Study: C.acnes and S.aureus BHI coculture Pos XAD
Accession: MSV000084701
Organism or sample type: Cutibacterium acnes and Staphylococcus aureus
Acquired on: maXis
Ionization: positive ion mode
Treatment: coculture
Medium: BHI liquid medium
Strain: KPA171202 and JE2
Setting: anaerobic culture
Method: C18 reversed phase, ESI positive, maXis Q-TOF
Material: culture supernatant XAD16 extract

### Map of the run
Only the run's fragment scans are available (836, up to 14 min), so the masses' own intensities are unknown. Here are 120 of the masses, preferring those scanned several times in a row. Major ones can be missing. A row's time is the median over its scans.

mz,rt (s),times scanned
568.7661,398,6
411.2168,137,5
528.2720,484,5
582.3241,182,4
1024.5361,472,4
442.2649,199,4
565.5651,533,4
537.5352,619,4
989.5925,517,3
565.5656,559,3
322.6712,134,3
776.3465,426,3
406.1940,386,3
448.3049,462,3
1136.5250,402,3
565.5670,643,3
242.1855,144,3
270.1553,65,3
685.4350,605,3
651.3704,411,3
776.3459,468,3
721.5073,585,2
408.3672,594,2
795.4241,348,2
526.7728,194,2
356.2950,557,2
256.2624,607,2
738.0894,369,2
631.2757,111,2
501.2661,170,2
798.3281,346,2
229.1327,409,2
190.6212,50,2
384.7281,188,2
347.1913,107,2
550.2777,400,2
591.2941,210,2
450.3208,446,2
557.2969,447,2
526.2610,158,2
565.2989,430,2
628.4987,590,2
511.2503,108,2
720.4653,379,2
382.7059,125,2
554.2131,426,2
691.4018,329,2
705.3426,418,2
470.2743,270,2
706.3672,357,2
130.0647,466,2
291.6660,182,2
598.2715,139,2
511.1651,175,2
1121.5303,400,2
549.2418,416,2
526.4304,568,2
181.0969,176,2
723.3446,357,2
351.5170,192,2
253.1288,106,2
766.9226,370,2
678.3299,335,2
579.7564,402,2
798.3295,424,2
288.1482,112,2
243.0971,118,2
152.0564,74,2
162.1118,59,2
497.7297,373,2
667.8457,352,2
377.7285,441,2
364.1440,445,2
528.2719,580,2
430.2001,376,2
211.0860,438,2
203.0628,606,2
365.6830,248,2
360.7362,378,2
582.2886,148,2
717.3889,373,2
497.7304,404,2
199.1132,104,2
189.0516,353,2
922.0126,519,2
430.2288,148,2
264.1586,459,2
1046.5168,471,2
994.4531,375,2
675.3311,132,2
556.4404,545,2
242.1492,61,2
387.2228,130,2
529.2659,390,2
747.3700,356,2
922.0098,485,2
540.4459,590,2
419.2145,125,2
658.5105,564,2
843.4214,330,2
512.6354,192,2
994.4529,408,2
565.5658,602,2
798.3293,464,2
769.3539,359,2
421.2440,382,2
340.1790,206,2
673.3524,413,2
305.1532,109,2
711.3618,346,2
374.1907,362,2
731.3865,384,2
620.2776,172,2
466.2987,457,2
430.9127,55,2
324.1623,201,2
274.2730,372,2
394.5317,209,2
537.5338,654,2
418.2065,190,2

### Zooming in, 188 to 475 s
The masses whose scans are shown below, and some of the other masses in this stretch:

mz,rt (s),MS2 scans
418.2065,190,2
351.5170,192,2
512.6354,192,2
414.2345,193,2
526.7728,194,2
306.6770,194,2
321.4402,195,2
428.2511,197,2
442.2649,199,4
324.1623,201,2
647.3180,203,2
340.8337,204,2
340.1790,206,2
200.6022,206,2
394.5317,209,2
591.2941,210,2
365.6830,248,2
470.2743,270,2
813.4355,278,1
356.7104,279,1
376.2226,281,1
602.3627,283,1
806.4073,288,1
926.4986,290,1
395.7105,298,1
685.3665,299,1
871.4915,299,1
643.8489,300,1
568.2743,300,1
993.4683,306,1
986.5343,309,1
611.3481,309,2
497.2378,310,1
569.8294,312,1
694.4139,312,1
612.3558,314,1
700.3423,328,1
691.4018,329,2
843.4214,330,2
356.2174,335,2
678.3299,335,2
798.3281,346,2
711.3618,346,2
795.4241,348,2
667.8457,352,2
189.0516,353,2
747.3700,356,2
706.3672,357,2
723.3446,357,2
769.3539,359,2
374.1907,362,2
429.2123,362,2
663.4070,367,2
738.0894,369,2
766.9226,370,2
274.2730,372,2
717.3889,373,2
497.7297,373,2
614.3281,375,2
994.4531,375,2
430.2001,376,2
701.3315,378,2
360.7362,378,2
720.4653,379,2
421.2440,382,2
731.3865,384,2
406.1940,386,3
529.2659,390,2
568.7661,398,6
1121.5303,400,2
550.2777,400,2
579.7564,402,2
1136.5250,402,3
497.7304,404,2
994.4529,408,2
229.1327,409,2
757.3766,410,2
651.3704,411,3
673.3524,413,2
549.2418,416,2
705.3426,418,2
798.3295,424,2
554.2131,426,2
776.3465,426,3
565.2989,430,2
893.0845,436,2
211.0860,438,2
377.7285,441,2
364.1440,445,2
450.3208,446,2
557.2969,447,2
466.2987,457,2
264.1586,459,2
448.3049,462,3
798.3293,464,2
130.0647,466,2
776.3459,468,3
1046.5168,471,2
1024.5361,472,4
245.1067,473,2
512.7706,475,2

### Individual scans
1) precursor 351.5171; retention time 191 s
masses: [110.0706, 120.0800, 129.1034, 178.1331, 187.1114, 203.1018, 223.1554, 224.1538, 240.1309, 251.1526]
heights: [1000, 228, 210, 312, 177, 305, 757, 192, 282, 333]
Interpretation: By mass alone: 120.0800 C8H10N+, 110.0706 C5H8N3+. Commonly read as 120.0800 (phenylalanine immonium), 110.0706 (histidine immonium), though other structures fit.

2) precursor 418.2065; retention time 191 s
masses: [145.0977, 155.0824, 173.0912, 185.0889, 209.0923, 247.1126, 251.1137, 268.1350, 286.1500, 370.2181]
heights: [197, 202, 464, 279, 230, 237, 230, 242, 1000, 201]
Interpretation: By mass alone: 173.0912 C7H13N2O3+.

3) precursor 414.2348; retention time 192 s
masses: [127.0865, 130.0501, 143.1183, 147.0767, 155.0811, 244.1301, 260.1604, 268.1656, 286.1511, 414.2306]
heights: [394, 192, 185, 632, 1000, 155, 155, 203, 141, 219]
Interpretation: [M+H]+ of C18H31N5O6; a weak lead is CC(C)CC(NC(=O)CNC(=O)C1CCCN1)C(=O)NC(CCC(N)=O)C(=O)O or something close to it. Class: Polypeptides.
Peak formulas, by exact mass: 127.0865 = C6H11N2O+; 130.0501 = C5H8NO3+; 143.1183 = C7H15N2O+; 147.0767 = C5H11N2O3+; 155.0811 = C7H11N2O2+; 260.1604 = C11H22N3O4+; 268.1656 = C13H22N3O3+; 286.1511 = C11H20N5O4+; 414.2306 = C18H32N5O6+ precursor
Ranked candidates for C18H31N5O6 [M+H]+: CC(C)CC(NC(=O)CNC(=O)C1CCCN1)C(=O)NC(CCC(N)=O)C(=O)O, p=19%; CCC(C)C(NC(=O)CNC(=O)C1CCCN1)C(=O)NC(CCC(N)=O)C(=O)O (in silico), p=5%; something else, p=76%

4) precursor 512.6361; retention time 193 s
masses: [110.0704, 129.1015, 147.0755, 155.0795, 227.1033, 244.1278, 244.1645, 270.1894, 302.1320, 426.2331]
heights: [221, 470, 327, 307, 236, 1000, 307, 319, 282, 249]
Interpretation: By mass alone: 147.0755 C5H11N2O3+, 110.0704 C5H8N3+. Commonly read as 110.0704 (histidine immonium), though other structures fit.

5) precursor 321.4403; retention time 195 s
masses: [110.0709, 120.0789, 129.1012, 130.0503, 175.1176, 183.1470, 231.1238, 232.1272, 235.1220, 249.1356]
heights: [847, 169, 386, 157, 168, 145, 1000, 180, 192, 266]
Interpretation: By mass alone: 110.0709 C5H8N3+. Commonly read as 110.0709 (histidine immonium), though other structures fit.

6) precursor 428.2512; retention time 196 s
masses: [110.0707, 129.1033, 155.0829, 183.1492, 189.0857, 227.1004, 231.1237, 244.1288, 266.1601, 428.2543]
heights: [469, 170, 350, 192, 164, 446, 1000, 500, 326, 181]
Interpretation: By mass alone: 110.0707 C5H8N3+. Commonly read as 110.0707 (histidine immonium), though other structures fit.

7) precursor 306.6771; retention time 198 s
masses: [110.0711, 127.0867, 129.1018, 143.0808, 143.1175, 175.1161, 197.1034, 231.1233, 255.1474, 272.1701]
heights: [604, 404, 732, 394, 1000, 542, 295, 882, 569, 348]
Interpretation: Not annotated.

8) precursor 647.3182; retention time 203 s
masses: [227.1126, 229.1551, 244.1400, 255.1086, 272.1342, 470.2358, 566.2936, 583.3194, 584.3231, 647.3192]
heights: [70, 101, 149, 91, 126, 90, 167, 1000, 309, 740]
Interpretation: Tentative composition C26H47N8O9S+.
Peak formulas, by exact mass: 229.1551 = C11H21N2O3+; 244.1400 = C9H18N5O3+; 647.3192 = C26H47N8O9S+ precursor

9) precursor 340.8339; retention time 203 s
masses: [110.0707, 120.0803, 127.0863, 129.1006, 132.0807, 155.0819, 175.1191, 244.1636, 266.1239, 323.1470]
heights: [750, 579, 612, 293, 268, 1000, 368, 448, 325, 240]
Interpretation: By mass alone: 132.0807 C9H10N+, 120.0803 C8H10N+, 110.0707 C5H8N3+. Commonly read as 120.0803 (phenylalanine immonium), 110.0707 (histidine immonium), though other structures fit.

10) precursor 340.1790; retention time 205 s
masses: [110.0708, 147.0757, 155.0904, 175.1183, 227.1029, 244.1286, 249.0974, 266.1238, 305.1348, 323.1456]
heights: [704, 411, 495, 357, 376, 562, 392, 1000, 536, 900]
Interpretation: By mass alone: 110.0708 C5H8N3+. Commonly read as 110.0708 (histidine immonium), though other structures fit.

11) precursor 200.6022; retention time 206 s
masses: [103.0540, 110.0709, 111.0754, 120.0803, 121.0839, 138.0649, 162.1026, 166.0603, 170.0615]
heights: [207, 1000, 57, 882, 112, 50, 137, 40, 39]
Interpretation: Not annotated.

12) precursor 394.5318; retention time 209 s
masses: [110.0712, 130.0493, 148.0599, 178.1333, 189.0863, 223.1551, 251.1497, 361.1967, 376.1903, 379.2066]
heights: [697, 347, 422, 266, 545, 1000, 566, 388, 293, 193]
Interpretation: By mass alone: 130.0493 C5H8NO3+.

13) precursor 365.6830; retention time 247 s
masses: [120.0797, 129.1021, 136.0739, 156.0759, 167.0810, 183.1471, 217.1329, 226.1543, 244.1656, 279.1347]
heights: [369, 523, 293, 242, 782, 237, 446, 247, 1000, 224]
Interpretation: By mass alone: 156.0759 C6H10N3O2+, 129.1021 C6H13N2O+, 120.0797 C8H10N+. Commonly read as 120.0797 (phenylalanine immonium), though other structures fit.

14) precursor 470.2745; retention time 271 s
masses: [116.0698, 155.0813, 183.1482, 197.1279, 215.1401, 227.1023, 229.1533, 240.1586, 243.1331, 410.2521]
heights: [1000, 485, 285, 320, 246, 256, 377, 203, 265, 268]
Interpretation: Losses from the precursor: C2H4O2 to 410.2521. By mass alone: 155.0813 C7H11N2O2+, 116.0698 C5H10NO2+.

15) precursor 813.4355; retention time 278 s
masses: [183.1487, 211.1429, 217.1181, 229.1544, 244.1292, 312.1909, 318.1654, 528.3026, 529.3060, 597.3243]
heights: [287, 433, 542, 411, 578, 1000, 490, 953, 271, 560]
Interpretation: Likely formula C36H60N8O13 ([M+H]+, ion C36H61N8O13+).
Peak formulas, by exact mass: 183.1487 = C10H19N2O+; 211.1429 = C11H19N2O2+; 229.1544 = C11H21N2O3+

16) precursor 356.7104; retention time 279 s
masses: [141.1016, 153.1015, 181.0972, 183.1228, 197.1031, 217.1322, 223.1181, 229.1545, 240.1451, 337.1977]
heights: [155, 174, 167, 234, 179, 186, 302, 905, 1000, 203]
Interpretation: Unknown.

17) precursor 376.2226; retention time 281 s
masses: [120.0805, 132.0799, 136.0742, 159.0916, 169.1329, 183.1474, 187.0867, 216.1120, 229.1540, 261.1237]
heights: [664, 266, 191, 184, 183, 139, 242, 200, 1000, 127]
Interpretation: Likely formula C20H29N3O4 ([M+H]+, ion C20H30N3O4+).
Peak formulas, by exact mass: 120.0805 = C8H10N+; 132.0799 = C9H10N+; 159.0916 = C10H11N2+; 169.1329 = C9H17N2O+; 187.0867 = C11H11N2O+; 216.1120 = C12H14N3O+; 229.1540 = C11H21N2O3+; 261.1237 = C14H17N2O3+

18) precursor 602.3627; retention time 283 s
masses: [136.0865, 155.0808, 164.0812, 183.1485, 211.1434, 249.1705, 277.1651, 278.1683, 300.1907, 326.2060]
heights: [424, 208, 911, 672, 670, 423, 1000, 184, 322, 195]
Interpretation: By mass alone: 136.0865 C7H10N3+.

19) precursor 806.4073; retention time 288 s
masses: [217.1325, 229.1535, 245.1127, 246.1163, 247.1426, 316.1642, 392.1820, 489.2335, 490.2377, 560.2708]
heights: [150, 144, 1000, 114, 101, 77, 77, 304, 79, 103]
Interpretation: [M+H]+ of C41H55N7O10; a weak lead is CC(NC(=O)C(NC(=O)C(N)Cc1ccccc1)C(C)C)C(=O)N1CCCC1C(=O)NC(Cc1ccccc1)C(=O)N1CCCC1C(=O)NC(CCC(=O)O)C(=O)O or something close to it. Class: Carboxylic acids and derivatives.
Peak formulas, by exact mass: 217.1325 = C13H17N2O+; 229.1535 = C11H21N2O3+; 247.1426 = C14H19N2O2+; 316.1642 = C17H22N3O3+; 489.2335 = C24H33N4O7+; 560.2708 = C27H38N5O8+

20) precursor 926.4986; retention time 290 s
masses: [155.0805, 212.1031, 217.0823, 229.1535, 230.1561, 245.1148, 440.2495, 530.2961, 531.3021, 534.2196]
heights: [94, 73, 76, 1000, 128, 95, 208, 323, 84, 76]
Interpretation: Likely formula C45H67N9O12 ([M+H]+, ion C45H68N9O12+). This scan alone may not settle the call.
Peak formulas, by exact mass: 155.0805 = C7H11N2O2+; 212.1031 = C9H14N3O3+; 229.1535 = C11H21N2O3+; 245.1148 = C11H13N6O+

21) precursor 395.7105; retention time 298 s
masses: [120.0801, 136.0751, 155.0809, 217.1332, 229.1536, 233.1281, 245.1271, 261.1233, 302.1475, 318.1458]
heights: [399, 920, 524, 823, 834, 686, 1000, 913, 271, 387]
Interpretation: By mass alone: 120.0801 C8H10N+. Commonly read as 120.0801 (phenylalanine immonium), though other structures fit.

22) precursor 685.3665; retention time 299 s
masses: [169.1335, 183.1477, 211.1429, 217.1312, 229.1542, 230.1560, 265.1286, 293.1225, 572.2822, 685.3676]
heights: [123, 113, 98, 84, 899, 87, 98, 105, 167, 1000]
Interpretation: By mass alone: 169.1335 C9H17N2O+.

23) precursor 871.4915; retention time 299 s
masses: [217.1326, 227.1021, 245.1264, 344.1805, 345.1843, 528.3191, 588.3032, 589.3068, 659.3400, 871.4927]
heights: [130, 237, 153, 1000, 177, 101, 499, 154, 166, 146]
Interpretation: Likely formula C43H66N8O11 ([M+H]+, ion C43H67N8O11+).
Peak formulas, by exact mass: 217.1326 = C13H17N2O+; 871.4927 = C43H67N8O11+ precursor

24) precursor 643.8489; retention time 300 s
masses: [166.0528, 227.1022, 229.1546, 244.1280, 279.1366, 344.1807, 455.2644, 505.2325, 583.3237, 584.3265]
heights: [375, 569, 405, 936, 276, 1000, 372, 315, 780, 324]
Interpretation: Unassigned.

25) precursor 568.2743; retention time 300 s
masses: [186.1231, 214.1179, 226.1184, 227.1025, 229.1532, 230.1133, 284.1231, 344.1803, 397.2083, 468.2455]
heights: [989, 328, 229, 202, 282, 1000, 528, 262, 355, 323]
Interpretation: No annotation.

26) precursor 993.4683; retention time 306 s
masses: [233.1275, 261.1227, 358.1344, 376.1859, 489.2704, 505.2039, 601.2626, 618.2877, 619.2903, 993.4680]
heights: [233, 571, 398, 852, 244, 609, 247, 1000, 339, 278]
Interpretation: Likely formula C47H64N10O14 ([M+H]+, ion C47H65N10O14+).
Peak formulas, by exact mass: 233.1275 = C13H17N2O2+; 261.1227 = C14H17N2O3+; 993.4680 = C47H65N10O14+ precursor

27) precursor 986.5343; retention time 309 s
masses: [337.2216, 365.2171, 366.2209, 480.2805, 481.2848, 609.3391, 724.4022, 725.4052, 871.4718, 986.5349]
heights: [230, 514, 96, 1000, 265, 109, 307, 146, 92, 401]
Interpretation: [M+H]+ of C51H71N9O11; a weak lead is CCC(C)C(NC(=O)C1CCCN1C(=O)CNC(=O)C1CCCN1C(=O)C(Cc1ccccc1)NC(=O)C1CCCN1C(=O)C(Cc1ccc(O)cc1)NC(=O)C(N)C(C)C)C(=O)N1CCCC1C(=O)O or something close to it. Class: Carboxylic acids and derivatives.

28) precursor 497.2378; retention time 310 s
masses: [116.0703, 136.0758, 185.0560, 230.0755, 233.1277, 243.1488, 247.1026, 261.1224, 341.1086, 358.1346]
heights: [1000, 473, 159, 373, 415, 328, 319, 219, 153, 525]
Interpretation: By mass alone: 136.0758 C8H10NO+, 116.0703 C5H10NO2+. Commonly read as 136.0758 (tyrosine immonium), though other structures fit.

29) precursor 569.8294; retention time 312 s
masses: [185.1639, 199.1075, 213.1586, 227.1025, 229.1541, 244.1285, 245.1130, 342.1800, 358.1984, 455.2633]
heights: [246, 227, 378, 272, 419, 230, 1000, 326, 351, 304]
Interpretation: No confident match or formula.

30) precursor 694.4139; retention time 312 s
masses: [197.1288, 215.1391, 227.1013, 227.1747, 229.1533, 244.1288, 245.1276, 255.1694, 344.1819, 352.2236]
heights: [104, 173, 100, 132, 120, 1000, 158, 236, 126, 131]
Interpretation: Likely formula C33H55N7O9 ([M+H]+, ion C33H56N7O9+).
Peak formulas, by exact mass: 197.1288 = C10H17N2O2+; 215.1391 = C10H19N2O3+; 227.1013 = C10H15N2O4+; 227.1747 = C12H23N2O2+; 229.1533 = C11H21N2O3+; 245.1276 = C14H17N2O2+; 255.1694 = C13H23N2O3+

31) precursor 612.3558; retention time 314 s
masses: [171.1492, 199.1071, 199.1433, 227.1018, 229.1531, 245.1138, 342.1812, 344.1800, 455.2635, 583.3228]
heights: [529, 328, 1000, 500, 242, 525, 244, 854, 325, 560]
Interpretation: By mass alone: 171.1492 C9H19N2O+.

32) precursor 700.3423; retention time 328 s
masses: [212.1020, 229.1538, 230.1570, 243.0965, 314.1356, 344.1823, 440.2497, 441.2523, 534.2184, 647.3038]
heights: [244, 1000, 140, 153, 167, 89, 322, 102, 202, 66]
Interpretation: Unassigned.

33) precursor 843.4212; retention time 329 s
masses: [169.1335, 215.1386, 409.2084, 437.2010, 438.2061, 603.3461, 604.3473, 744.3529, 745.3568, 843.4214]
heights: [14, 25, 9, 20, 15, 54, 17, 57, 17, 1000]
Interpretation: Likely formula C38H60N8O12 ([M+Na]+, ion C38H60N8NaO12+). This ion alone may not settle the call.
Peak formulas, by exact mass: 169.1335 = C9H17N2O+; 215.1386 = C10H19N2O3+; 843.4214 = C38H60N8NaO12+ precursor

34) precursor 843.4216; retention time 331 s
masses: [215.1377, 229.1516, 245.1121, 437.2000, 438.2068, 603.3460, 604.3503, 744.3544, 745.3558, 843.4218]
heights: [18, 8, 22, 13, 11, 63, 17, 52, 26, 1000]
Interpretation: Likely formula C38H60N8O12 ([M+Na]+, ion C38H60N8NaO12+). This ion alone may not settle the call.
Peak formulas, by exact mass: 215.1377 = C10H19N2O3+; 843.4218 = C38H60N8NaO12+ precursor

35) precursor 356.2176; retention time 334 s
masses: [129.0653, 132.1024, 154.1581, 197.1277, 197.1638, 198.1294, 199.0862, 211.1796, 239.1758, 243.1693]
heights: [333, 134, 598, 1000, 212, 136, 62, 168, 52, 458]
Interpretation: Tentative composition C17H30N3O5+.
Peak formulas, by exact mass: 129.0653 = C5H9N2O2+; 132.1024 = C6H14NO2+; 154.1581 = C10H20N+; 197.1277 = C10H17N2O2+; 197.1638 = C11H21N2O+; 211.1796 = C12H23N2O+; 239.1758 = C13H23N2O2+; 243.1693 = C12H23N2O3+

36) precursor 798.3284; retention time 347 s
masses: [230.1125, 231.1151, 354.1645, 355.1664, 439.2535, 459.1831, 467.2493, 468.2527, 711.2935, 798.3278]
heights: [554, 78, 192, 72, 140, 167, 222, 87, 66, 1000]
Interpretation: Likely formula C35H49N7O13 ([M+Na]+, ion C35H49N7NaO13+). This ion alone may not settle the call.

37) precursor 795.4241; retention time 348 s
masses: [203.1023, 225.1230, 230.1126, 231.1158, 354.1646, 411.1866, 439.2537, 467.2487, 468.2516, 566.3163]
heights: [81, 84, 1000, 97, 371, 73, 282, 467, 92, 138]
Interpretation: Likely formula C36H58N8O12 ([M+H]+, ion C36H59N8O12+).
Peak formulas, by exact mass: 203.1023 = C8H15N2O4+; 225.1230 = C11H17N2O3+; 230.1126 = C9H16N3O4+
Ranked candidates for C36H58N8O12 [M+H]+: CCC(C)C(NC(=O)C(CCC(=O)O)NC(=O)C(CC(C)C)NC(=O)C1CCC(=O)N1)C(=O)NC(C(=O)N1CCCC1C(=O)NC(CC(N)=O)C(=O)O)C(C)C (in silico), p=8%; CCC(C)C(NC(=O)C1CCC(=O)N1)C(=O)NC(CCC(=O)O)C(=O)NC(C(=O)NC(C(=O)N1CCCC1C(=O)NC(CC(N)=O)C(=O)O)C(C)C)C(C)CC (in silico), p=3%; something else, p=89%

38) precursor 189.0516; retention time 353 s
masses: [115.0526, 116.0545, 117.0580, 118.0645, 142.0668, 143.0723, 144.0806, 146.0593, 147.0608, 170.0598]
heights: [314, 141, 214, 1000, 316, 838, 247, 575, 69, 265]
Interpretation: Not annotated.

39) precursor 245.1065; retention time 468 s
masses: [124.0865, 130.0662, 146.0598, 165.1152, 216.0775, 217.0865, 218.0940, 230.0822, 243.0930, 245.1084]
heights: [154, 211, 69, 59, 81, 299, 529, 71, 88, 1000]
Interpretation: Ion formula C17H13N2+; adduct and structure open. This scan alone may not settle the call.

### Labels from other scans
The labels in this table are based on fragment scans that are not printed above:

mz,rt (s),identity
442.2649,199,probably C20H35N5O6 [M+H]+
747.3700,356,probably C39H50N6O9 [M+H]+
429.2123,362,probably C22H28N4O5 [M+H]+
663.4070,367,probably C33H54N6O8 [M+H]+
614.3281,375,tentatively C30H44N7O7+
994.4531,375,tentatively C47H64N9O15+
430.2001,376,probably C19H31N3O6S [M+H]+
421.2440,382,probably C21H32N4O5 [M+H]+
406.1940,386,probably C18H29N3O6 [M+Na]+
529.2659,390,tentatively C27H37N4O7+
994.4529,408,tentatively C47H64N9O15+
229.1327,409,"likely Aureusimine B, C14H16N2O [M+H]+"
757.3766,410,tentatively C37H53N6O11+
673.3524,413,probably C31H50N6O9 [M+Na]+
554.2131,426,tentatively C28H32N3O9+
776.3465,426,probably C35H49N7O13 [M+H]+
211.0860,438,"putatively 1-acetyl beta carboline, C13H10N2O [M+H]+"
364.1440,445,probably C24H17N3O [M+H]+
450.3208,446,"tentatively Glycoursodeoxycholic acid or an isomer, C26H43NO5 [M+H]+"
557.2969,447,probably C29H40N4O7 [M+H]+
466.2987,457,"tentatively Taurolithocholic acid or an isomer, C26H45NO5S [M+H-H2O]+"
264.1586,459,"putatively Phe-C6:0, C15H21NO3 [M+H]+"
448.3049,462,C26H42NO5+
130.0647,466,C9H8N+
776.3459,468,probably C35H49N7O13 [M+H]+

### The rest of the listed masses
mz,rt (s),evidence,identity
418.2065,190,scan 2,unknown
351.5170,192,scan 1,unknown
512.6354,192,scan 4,unknown
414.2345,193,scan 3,"tentatively CC(C)CC(NC(=O)CNC(=O)C1CCCN1)C(=O)NC(CCC(N)=O)C(=O)O or an isomer, C18H31N5O6 [M+H]+"
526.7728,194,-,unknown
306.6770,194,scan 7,unknown
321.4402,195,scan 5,unknown
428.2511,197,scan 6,unknown
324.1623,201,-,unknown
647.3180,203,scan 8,tentatively C26H47N8O9S+
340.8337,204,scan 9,unknown
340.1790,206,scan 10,unknown
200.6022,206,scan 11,unknown
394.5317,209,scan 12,unknown
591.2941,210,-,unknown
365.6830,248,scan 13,unknown
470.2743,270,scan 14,unknown
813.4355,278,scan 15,probably C36H60N8O13 [M+H]+
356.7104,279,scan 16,unknown
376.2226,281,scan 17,probably C20H29N3O4 [M+H]+
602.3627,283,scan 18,unknown
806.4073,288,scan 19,"tentatively CC(NC(=O)C(NC(=O)C(N)Cc1ccccc1)C(C)C)C(=O)N1CCCC1C(=O)NC(Cc1ccccc1)C(=O)N1CCCC1C(=O)NC(CCC(=O)O)C(=O)O or an isomer, C41H55N7O10 [M+H]+"
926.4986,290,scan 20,probably C45H67N9O12 [M+H]+
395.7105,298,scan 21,unknown
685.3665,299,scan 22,unknown
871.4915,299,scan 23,probably C43H66N8O11 [M+H]+
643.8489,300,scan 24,unknown
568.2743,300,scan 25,unknown
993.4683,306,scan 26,probably C47H64N10O14 [M+H]+
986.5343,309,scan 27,"tentatively CCC(C)C(NC(=O)C1CCCN1C(=O)CNC(=O)C1CCCN1C(=O)C(Cc1ccccc1)NC(=O)C1CCCN1C(=O)C(Cc1ccc(O)cc1)NC(=O)C(N)C(C)C)C(=O)N1CCCC1C(=O)O or an isomer, C51H71N9O11 [M+H]+"
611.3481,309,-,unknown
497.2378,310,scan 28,unknown
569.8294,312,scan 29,unknown
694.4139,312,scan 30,probably C33H55N7O9 [M+H]+
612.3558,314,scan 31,unknown
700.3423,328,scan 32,unknown
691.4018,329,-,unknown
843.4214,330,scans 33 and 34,probably C38H60N8O12 [M+Na]+
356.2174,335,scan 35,tentatively C17H30N3O5+
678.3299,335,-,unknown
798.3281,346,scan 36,probably C35H49N7O13 [M+Na]+
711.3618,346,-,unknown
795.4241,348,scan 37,probably C36H58N8O12 [M+H]+
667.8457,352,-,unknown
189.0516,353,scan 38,unknown
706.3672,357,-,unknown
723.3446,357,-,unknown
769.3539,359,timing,probably [M+Na]+ of the molecule that gives 747.3700 (C39H50N6O9)
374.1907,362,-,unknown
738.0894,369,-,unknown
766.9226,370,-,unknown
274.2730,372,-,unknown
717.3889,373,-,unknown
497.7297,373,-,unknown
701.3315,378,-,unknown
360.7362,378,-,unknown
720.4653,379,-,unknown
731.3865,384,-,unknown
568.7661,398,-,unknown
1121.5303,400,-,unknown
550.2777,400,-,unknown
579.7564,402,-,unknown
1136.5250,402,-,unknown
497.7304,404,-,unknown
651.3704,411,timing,probably [M+H]+ of the molecule that gives 673.3524 (C31H50N6O9)
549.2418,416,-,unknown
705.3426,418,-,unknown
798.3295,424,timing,probably [M+Na]+ of the molecule that gives 776.3465 (C35H49N7O13)
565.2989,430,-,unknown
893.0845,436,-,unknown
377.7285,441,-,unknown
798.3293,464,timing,probably [M+Na]+ of the molecule that gives 776.3459 (C35H49N7O13)
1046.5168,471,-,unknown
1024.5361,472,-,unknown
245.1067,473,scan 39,probably C17H13N2+
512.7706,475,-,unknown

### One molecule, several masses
- At 356 s, 2 masses probably come from one molecule, C39H50N6O9: 747.3700 [M+H]+ and 769.3539 [M+Na]+.
- At 413 s, 2 masses probably come from one molecule, C31H50N6O9: 673.3524 [M+Na]+ and 651.3704 [M+H]+.
- At 426 s, 2 masses probably come from one molecule, C35H49N7O13: 776.3465 [M+H]+ and 798.3295 [M+Na]+.
- At 468 s, 2 masses probably come from one molecule, C35H49N7O13: 776.3459 [M+H]+ and 798.3293 [M+Na]+.